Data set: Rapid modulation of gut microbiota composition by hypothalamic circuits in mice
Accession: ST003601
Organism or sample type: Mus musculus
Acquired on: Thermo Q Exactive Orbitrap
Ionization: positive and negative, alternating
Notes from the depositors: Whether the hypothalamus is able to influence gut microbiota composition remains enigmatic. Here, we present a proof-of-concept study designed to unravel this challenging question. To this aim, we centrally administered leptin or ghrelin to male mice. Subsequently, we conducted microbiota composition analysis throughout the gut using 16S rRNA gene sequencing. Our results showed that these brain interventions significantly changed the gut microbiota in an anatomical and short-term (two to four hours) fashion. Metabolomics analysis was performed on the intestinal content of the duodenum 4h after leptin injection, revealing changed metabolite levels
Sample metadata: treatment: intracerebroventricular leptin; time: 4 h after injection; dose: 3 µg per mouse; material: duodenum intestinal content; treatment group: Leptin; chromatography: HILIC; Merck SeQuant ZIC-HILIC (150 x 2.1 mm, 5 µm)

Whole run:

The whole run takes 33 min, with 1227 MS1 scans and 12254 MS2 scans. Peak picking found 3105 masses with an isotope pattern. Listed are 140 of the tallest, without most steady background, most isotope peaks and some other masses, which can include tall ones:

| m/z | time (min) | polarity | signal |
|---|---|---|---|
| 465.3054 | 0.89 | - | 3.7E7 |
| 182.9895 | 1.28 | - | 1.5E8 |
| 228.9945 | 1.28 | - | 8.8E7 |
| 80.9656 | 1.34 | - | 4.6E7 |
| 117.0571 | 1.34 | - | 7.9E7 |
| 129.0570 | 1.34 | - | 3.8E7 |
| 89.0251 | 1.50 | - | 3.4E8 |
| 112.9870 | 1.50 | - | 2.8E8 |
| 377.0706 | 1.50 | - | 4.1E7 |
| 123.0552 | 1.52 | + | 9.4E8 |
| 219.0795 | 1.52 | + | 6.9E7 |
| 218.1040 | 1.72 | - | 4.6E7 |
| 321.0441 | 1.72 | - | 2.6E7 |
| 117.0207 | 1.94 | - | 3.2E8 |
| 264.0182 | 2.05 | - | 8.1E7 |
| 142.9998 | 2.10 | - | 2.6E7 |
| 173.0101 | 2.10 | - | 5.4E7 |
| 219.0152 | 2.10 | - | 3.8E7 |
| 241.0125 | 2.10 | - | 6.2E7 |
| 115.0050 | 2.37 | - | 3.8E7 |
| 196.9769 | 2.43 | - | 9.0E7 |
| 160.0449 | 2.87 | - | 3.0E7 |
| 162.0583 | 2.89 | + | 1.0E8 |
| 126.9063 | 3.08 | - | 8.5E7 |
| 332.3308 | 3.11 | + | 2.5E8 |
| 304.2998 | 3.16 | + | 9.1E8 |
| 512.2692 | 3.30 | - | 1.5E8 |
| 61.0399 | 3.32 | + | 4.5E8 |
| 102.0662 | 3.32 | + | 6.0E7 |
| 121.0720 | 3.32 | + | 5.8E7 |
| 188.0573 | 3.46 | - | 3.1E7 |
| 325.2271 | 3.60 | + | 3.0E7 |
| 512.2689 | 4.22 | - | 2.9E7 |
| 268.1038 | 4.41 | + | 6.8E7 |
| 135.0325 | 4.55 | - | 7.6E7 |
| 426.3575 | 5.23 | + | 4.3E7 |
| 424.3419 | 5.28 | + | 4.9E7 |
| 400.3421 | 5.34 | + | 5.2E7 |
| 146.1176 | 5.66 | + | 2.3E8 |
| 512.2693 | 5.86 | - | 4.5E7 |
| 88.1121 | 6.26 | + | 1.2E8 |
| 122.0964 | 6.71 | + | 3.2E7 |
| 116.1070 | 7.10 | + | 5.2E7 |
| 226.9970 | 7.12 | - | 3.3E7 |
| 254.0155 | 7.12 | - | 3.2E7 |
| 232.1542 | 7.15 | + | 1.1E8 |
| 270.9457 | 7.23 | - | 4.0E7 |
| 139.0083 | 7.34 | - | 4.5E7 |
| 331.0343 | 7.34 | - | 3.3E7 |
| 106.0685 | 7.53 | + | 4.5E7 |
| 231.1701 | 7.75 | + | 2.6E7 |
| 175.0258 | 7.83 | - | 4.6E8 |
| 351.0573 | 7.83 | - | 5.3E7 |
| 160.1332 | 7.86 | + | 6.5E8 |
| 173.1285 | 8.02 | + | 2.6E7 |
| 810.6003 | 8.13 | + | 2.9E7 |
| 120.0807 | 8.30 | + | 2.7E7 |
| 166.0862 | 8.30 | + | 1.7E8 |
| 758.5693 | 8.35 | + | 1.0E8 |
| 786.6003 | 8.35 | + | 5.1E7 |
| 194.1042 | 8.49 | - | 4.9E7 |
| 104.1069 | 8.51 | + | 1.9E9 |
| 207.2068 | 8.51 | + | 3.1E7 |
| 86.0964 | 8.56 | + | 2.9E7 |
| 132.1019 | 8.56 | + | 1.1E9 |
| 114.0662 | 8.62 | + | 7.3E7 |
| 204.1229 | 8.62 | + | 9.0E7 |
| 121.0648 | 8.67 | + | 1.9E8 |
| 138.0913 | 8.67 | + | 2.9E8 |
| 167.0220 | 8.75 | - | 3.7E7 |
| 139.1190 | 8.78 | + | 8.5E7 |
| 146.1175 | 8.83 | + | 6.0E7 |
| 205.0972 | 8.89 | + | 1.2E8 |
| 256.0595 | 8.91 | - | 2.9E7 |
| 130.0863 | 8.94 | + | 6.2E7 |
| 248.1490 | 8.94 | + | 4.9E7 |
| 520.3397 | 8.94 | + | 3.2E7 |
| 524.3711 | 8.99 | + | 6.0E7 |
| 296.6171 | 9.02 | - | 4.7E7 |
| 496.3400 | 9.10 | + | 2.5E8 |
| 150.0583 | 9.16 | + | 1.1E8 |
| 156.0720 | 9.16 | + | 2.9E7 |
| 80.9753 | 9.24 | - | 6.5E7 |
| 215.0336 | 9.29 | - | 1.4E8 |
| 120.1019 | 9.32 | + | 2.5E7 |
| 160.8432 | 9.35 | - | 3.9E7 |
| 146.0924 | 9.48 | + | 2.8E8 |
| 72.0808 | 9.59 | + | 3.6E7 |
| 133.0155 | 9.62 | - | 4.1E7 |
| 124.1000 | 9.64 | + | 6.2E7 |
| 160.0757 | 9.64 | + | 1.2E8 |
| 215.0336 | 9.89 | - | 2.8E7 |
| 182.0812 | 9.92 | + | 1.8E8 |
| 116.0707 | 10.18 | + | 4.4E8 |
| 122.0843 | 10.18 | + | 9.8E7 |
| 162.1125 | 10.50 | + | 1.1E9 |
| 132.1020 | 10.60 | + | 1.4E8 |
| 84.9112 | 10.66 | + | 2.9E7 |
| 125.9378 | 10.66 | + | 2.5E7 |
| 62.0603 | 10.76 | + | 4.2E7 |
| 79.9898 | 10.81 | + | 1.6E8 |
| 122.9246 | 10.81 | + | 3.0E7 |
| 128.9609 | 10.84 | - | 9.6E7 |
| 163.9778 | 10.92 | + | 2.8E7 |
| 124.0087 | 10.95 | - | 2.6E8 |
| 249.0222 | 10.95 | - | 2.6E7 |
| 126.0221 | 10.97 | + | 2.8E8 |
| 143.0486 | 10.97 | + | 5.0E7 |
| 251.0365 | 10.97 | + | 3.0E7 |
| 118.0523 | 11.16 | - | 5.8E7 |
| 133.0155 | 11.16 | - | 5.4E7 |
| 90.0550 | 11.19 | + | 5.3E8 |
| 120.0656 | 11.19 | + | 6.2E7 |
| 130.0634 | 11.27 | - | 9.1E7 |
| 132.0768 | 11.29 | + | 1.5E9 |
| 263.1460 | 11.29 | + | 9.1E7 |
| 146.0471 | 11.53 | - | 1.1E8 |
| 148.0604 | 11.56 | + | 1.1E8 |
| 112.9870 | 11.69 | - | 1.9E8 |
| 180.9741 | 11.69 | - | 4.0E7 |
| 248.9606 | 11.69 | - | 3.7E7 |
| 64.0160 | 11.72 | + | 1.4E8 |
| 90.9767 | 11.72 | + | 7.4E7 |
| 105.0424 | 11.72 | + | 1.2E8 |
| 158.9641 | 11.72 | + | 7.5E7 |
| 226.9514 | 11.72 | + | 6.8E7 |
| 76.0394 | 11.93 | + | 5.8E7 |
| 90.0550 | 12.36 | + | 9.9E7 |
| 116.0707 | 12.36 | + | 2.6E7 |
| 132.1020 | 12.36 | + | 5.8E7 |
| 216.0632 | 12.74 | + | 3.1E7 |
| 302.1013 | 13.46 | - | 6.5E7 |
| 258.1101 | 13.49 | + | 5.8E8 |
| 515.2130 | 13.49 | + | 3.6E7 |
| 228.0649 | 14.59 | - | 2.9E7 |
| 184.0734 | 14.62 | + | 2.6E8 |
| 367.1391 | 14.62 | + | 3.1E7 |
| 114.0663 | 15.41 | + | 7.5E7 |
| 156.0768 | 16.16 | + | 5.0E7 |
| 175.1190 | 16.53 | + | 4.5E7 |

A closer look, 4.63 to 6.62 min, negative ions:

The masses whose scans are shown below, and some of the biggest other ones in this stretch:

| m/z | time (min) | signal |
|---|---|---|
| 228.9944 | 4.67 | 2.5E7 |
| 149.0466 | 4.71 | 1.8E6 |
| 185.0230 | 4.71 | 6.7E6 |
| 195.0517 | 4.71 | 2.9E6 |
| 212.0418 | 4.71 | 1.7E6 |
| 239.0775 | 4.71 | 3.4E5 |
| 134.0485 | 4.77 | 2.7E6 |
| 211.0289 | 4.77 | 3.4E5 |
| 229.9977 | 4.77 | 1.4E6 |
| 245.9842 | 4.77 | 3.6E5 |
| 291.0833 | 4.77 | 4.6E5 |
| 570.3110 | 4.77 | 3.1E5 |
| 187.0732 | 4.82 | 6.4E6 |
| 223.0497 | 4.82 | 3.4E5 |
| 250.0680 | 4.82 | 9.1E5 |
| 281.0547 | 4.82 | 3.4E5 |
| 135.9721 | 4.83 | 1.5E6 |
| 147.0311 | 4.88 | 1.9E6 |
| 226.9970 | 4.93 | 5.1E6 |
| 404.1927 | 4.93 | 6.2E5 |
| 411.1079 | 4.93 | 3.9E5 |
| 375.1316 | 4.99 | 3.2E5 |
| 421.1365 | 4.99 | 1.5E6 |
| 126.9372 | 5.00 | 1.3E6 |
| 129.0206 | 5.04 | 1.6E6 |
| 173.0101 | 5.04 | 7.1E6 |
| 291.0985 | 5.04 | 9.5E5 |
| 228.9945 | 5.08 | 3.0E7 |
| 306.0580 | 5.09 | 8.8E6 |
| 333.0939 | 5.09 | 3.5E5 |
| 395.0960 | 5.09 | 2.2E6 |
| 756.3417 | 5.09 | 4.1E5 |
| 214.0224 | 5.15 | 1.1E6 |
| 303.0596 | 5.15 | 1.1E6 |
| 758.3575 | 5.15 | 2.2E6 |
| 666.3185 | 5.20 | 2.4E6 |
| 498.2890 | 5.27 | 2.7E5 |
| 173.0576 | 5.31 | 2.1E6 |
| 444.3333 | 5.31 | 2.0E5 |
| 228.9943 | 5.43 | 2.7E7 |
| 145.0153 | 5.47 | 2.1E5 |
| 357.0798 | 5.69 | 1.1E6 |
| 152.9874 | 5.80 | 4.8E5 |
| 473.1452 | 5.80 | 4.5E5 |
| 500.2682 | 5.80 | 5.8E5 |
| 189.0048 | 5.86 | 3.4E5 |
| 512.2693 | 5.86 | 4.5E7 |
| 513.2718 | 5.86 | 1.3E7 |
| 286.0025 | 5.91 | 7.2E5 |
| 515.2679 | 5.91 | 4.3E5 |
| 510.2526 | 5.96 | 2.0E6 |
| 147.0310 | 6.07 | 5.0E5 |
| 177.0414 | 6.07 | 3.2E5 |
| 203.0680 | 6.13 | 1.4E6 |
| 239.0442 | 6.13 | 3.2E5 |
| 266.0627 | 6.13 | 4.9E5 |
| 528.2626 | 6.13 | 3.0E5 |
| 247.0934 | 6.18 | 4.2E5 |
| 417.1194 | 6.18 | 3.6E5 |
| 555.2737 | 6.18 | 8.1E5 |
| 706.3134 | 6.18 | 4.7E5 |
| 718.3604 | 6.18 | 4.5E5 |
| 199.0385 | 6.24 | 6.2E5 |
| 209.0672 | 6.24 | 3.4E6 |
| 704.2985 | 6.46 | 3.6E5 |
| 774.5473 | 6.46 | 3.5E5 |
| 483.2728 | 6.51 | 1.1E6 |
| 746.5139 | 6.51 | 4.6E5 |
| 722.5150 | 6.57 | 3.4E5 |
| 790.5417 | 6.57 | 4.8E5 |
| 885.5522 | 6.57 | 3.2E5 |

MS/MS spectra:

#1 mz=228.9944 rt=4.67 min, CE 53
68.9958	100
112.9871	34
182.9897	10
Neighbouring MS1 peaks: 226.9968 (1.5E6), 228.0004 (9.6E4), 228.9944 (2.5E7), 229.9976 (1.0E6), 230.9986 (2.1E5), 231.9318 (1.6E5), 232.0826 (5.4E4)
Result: Composition C4H3F6O4-; not identified further. Confidence 0.99. Class: Organooxygen compounds.
Assigned peaks: 182.9897 = C3HF6O2- loss of CH2O2 | 68.9958 = CF3- loss of C3H3F3O4

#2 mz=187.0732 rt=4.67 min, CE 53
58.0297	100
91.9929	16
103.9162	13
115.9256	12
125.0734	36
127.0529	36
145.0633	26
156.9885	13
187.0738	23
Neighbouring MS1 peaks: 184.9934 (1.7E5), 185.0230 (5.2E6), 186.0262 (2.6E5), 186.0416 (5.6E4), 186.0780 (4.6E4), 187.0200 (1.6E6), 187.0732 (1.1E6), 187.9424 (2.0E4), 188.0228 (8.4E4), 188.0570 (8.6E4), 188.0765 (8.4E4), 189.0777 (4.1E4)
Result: Tentative composition C7H11N2O4-. The spectrum may be mixed.

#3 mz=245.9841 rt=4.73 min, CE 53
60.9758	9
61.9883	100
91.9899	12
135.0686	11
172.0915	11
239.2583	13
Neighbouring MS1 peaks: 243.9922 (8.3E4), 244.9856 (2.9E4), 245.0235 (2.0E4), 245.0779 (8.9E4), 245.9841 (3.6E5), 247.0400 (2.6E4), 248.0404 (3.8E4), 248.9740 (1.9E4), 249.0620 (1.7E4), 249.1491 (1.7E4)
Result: Candidate ion formulas, none certain: C4H9NO7PS- 0.39.

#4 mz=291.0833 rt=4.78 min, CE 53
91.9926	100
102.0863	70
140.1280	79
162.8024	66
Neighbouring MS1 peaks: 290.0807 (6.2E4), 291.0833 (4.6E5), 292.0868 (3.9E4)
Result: Tentative composition C10H15N2O8-. This scan alone may not settle the call. Some main peaks are unassigned, so the spectrum may be mixed.

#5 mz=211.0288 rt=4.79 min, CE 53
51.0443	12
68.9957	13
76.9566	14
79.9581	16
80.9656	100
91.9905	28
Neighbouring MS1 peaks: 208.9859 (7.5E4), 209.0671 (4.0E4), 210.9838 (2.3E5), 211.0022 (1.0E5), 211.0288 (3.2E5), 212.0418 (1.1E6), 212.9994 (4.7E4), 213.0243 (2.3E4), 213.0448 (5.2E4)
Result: Reads as inorganic or metal-containing ion. Confidence 0.80. The spectrum may be mixed.

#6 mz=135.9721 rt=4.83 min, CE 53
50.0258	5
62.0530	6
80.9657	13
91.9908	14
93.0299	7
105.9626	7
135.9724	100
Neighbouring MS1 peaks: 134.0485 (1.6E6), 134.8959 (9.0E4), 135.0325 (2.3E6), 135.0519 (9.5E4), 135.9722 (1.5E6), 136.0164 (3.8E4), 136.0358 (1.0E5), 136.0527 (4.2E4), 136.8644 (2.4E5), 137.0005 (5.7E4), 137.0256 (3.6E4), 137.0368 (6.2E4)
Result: Reads as inorganic or metal-containing ion. Confidence 0.80.

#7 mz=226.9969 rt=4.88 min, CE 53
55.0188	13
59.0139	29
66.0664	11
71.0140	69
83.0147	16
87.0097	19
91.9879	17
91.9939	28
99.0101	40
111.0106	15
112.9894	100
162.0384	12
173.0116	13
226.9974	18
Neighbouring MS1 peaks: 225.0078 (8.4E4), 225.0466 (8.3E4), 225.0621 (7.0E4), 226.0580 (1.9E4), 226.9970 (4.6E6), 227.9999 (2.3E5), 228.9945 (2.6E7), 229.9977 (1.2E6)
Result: Fragments with one fitting formula: 71.0140 C3H3O2-, 59.0139 C2H3O2-, 55.0188 C3H3O-.

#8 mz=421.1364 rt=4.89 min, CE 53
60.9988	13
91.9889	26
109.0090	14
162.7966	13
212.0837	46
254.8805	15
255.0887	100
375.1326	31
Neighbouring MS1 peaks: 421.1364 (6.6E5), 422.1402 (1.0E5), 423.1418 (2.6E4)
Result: Composition C18H21N4O8-; not identified further. Confidence 0.99. Class: Pteridines and derivatives.
Assigned peaks: 212.0837 = C12H10N3O-

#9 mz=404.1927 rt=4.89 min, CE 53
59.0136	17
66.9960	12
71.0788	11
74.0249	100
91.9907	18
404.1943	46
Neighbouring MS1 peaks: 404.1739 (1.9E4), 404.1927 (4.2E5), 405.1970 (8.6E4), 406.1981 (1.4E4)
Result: Fragments with one fitting formula: 74.0249 C2H4NO2-, 59.0136 C2H3O2-. Possible markers: 74.0249 (glycinate).

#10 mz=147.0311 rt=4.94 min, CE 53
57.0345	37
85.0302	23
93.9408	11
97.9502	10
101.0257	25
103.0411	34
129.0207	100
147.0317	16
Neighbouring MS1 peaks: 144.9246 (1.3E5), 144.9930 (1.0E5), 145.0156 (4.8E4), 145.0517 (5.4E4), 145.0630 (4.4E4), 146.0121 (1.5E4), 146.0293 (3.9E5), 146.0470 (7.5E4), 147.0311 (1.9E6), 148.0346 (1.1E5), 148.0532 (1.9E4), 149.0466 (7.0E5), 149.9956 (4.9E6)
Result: Mass differences fit H2O to 129.0207, CO2 to 103.0411, CH2O2 to 101.0257. Fragments with one fitting formula: 57.0345 C3H5O-.

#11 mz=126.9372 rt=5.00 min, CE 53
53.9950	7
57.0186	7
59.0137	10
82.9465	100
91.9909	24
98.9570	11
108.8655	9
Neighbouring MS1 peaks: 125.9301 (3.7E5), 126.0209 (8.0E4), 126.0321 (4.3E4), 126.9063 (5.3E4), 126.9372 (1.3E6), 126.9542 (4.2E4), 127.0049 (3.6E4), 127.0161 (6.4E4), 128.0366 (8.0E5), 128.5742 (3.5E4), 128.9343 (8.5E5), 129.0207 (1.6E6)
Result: Mass differences fit CO2 to 82.9465.

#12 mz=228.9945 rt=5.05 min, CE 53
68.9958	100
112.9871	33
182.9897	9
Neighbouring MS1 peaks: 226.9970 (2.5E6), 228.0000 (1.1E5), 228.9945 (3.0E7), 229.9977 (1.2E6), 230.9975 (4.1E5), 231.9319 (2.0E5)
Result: Composition C4H3F6O4-; not identified further. Confidence 0.99. Class: Organooxygen compounds.
Assigned peaks: 182.9897 = C3HF6O2- loss of CH2O2 | 68.9958 = CF3- loss of C3H3F3O4

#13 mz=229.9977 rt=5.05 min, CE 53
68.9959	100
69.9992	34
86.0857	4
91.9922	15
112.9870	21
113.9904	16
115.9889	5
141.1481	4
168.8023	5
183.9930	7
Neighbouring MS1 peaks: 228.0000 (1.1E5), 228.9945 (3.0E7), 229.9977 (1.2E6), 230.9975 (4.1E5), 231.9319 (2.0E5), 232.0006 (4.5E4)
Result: Composition C4H3F6O4-; not identified further. What was isolated is the M+1 isotope of that ion. Confidence 0.93.

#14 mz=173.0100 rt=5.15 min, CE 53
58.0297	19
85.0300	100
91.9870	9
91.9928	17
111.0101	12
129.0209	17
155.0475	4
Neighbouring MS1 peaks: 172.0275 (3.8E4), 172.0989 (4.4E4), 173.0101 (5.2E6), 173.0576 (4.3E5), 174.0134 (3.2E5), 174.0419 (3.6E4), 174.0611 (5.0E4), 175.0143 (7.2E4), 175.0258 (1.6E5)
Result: Mass differences fit CO2 to 129.0209. Fragments with one fitting formula: 85.0300 C4H5O2-, 58.0297 C2H4NO-.

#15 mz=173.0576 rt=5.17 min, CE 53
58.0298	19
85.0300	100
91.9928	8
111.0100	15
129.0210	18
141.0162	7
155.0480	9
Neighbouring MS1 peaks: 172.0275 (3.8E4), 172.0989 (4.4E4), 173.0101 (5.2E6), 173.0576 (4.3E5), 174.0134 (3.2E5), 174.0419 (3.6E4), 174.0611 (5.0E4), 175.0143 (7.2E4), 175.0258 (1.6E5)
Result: C6H9N2O4-; most likely C6H10N2O4 as [M-H]-. No structure assigned. Confidence 0.70. The spectrum may be mixed.
Assigned peaks: 85.0300 = C4H5O2- loss of C2H4N2O2 | 58.0298 = C2H4NO- loss of C4H5NO3

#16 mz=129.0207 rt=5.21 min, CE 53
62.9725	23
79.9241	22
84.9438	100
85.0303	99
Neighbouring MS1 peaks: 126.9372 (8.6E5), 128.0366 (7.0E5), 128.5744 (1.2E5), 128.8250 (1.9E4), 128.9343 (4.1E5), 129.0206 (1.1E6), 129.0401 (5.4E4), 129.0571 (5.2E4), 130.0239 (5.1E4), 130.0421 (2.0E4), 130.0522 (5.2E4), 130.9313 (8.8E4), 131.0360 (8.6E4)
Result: Reads as inorganic or metal-containing ion. Confidence 0.65.

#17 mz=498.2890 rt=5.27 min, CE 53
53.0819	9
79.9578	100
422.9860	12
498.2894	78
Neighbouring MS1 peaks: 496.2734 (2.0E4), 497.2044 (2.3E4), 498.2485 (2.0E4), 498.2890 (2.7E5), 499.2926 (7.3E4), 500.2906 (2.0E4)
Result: C26H44NO6S-; most likely C26H45NO6S as [M-H]-. No structure assigned. Confidence 0.71.
Ranked candidates for C26H45NO6S [M-H]-: 0.27 Taurochenodeoxycholic acid, CC(CCC(=O)NCCS(=O)(=O)O)C1CCC2C3C(O)CC4CC(O)CCC4(C)C3CCC12C | 0.73 something else

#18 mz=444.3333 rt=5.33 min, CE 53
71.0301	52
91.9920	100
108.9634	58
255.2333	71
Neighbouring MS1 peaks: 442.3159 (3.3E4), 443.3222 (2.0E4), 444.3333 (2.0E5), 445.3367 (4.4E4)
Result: Tentative composition C24H46NO6-. Some main peaks are unassigned, so the spectrum may be mixed.

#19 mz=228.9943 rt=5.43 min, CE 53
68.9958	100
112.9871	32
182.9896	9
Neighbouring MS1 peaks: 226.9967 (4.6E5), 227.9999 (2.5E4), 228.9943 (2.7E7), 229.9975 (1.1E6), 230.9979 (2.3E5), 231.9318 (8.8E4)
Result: Tentative composition C4H3F6O4-. Confidence 0.84.
Assigned peaks: 182.9896 = C3HF6O2- loss of CH2O2 | 68.9958 = CF3- loss of C3H3F3O4

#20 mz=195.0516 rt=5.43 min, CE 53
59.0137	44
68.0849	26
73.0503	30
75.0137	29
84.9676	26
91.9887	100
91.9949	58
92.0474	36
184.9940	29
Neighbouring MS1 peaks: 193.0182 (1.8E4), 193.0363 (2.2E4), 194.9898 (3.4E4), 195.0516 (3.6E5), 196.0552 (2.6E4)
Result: Tentative composition C6H11O7-. This scan alone may not settle the call. Some main peaks are unassigned, so the spectrum may be mixed.

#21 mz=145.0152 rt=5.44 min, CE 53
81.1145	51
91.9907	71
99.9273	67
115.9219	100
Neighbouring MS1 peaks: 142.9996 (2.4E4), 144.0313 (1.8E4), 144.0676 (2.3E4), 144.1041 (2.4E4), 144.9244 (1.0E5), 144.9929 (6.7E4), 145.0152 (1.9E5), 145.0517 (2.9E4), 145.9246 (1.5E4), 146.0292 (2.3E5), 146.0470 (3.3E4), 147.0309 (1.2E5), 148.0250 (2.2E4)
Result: Reads as inorganic or metal-containing ion. This scan alone may not settle the call. Confidence 0.78. The spectrum may be mixed.

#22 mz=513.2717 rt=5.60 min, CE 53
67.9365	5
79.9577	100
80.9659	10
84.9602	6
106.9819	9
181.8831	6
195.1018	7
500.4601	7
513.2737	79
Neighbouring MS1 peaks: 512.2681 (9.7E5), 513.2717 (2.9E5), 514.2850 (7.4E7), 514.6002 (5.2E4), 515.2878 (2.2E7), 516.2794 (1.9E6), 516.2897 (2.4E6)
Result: C26H42NO7S-; most likely C26H43NO7S as [M-H]-. No structure assigned. Confidence 0.87. Class: Steroids and steroid derivatives. What was isolated is the M+1 isotope of that ion.

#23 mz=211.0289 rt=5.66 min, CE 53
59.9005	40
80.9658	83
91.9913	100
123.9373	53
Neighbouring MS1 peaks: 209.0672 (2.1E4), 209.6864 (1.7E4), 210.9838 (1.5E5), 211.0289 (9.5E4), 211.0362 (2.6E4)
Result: Reads as inorganic or metal-containing ion. Confidence 0.65. The spectrum may be mixed.

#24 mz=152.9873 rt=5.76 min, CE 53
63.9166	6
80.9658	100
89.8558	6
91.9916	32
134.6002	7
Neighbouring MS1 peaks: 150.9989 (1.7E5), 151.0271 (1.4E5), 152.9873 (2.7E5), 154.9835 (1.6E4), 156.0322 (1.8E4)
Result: Reads as inorganic or metal-containing ion. This scan alone may not settle the call. Confidence 0.78.

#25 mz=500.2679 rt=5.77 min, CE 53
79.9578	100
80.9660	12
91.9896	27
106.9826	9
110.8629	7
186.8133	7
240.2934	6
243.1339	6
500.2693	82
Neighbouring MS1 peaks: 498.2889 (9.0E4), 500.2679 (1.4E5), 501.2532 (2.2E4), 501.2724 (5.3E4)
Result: C25H42NO7S-; most likely C25H43NO7S as [M-H]-. No structure assigned. This scan alone may not settle the call. Confidence 0.75.
Assigned peaks: 500.2693 = precursor | 80.9660 = HO3S-
Ranked candidates for C25H43NO7S [M-H]-: 0.20 CC(CC(=O)NCCS(=O)(=O)O)C1CCC2C3C(O)CC4CC(O)CCC4(C)C3CC(O)C12C | 0.05 CC12CCC(O)CC1CC(O)C1C2CC(O)C2(C)C(CCCC(=O)NCCS(=O)(=O)O)CCC12 | 0.04 COC(=O)CCC(C)C1CCC2C3C(NS(=O)(=O)O)CC4CC(O)CCC4(C)C3CC(O)C12C | 0.04 CC(CCC(=O)NCS(=O)(=O)O)C1CCC2C3C(O)CC4CC(O)CCC4(C)C3CC(O)C12C | 0.67 something else

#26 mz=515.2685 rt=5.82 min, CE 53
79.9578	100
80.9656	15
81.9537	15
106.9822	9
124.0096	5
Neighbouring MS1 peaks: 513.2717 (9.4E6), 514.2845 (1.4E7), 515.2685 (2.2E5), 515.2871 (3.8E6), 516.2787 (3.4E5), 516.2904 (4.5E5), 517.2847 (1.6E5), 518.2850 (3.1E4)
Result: Tentative composition C26H43O8S-. Confidence 0.79. Class: Steroids and steroid derivatives. The spectrum may be mixed.
Assigned peaks: 80.9656 = HO3S-
Ranked candidates for C26H44O8S [M-H]-: 0.22 CC(CCC(=O)OCCS(=O)(=O)O)C1CCC2C3C(O)CC4CC(O)CCC4(C)C3CC(O)C12C | 0.03 CC(CCC(=O)OCCS(=O)(=O)O)C1CCC2C3C(O)C(O)C4CC(O)CCC4(C)C3CCC12C (in silico) | 0.75 something else

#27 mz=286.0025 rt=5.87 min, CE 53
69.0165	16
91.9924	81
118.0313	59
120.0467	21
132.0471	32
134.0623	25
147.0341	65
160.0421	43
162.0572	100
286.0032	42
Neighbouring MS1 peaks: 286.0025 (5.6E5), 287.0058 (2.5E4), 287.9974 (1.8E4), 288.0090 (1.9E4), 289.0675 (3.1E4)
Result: Tentative composition C10H8NO7S-. This scan alone may not settle the call.

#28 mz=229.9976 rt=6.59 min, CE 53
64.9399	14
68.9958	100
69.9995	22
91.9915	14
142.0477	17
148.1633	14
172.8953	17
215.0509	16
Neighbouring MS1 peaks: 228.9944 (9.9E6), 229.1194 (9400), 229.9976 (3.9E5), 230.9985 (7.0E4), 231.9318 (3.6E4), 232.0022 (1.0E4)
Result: Composition C4H3F6O4-; not identified further. What was isolated is the M+1 isotope of that ion. Confidence 0.93.

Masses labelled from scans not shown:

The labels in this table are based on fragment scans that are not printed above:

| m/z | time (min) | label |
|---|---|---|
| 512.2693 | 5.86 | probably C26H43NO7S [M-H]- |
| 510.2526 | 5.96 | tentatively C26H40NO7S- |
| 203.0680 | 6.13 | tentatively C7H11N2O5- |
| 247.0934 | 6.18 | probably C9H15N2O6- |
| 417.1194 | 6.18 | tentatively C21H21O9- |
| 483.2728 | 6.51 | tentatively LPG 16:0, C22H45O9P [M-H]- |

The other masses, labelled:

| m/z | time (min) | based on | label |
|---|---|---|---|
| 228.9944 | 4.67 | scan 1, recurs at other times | C4H3F6O4- (perhaps background, or a peak's tail) |
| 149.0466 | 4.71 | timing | probably [M-H]- of the molecule that gives 195.0517 (tentatively C5H10O5) |
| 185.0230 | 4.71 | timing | probably [M+Cl]- of the molecule that gives 195.0517 (tentatively C5H10O5) |
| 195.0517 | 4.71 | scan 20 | tentatively C6H11O7- (the spectrum may be mixed), which with 149.0466, 185.0230 and 212.0418 fits [M+HCOO]- of C5H10O5 |
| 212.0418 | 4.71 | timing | probably [M+NO3]- of the molecule that gives 195.0517 (tentatively C5H10O5) |
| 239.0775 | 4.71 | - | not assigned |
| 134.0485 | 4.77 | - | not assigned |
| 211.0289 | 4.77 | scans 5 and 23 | probably an inorganic or metal-containing ion |
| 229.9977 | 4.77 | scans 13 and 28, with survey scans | probably an isotope peak of 226.9970 |
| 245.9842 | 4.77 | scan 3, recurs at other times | not assigned (perhaps background, or a peak's tail) |
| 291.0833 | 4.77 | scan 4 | tentatively C10H15N2O8- (the spectrum may be mixed) |
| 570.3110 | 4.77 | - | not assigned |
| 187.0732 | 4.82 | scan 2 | tentatively C7H11N2O4- (the spectrum may be mixed), which with 223.0497 and 250.0680 fits [M-H]- of C7H12N2O4 |
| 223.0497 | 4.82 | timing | probably [M+Cl]- of the molecule that gives 187.0732 (tentatively C7H12N2O4) |
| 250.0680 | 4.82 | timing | probably [M+NO3]- of the molecule that gives 187.0732 (tentatively C7H12N2O4) |
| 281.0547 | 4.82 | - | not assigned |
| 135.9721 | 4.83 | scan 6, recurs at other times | probably an inorganic or metal-containing ion (perhaps background, or a peak's tail) |
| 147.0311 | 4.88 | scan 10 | not assigned |
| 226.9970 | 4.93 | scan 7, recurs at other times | not assigned (perhaps background, or a peak's tail) |
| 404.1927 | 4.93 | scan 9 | not assigned |
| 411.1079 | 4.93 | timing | probably [M+Cl]- of the molecule that gives 421.1365 (C17H20N4O6) |
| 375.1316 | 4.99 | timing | probably [M-H]- of the molecule that gives 421.1365 (C17H20N4O6) |
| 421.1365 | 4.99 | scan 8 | C18H21N4O8-, which with 375.1316 and 411.1079 fits [M+HCOO]- of C17H20N4O6 |
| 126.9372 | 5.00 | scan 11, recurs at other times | not assigned (perhaps background, or a peak's tail) |
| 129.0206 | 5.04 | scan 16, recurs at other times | probably an inorganic or metal-containing ion (perhaps background, or a peak's tail) |
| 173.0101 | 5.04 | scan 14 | not assigned |
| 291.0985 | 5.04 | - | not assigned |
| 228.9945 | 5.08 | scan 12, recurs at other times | C4H3F6O4- (perhaps background, or a peak's tail) |
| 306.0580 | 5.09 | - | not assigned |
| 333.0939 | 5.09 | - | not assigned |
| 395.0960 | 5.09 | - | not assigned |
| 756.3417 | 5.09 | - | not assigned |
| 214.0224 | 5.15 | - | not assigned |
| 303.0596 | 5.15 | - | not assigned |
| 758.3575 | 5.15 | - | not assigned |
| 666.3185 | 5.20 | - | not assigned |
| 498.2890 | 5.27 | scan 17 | probably C26H45NO6S [M-H]- |
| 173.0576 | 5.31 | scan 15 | probably C6H10N2O4 [M-H]- (the spectrum may be mixed) |
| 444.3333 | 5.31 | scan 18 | tentatively C24H46NO6- (the spectrum may be mixed) |
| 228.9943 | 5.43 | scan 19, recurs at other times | tentatively C4H3F6O4- (perhaps background, or a peak's tail) |
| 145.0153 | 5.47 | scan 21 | probably an inorganic or metal-containing ion |
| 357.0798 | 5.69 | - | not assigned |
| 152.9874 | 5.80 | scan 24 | probably an inorganic or metal-containing ion |
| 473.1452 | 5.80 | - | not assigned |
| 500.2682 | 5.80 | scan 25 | probably C25H43NO7S [M-H]- |
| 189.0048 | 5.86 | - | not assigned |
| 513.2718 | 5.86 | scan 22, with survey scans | probably an isotope peak of 512.2693 |
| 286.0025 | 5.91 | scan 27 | tentatively C10H8NO7S- |
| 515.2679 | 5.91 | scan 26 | tentatively C26H43O8S- (the spectrum may be mixed) |
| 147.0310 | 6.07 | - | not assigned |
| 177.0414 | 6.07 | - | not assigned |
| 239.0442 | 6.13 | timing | probably [M+Cl]- of the molecule that gives 203.0680 (tentatively C7H12N2O5) |
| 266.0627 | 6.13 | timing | probably [M+NO3]- of the molecule that gives 203.0680 (tentatively C7H12N2O5) |
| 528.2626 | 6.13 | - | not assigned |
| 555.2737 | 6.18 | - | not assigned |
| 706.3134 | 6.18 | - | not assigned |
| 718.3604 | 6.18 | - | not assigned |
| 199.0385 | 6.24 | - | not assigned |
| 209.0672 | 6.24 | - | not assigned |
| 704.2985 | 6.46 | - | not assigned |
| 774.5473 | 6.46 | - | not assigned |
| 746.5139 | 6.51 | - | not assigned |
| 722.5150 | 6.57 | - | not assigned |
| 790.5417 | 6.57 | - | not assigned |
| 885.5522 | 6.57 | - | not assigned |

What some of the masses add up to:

- At 4.71 min, 4 masses probably come from one molecule, C5H10O5: 195.0517 [M+HCOO]-, 149.0466 [M-H]-, 185.0230 [M+Cl]- and 212.0418 [M+NO3]-.
- At 4.82 min, 3 masses probably come from one molecule, C7H12N2O4: 187.0732 [M-H]-, 223.0497 [M+Cl]- and 250.0680 [M+NO3]-.
- At 4.99 min, 3 masses probably come from one molecule, C17H20N4O6: 421.1365 [M+HCOO]-, 375.1316 [M-H]- and 411.1079 [M+Cl]-.
- At 6.13 min, 3 masses probably come from one molecule, C7H12N2O5: 203.0680 [M-H]-, 239.0442 [M+Cl]- and 266.0627 [M+NO3]-.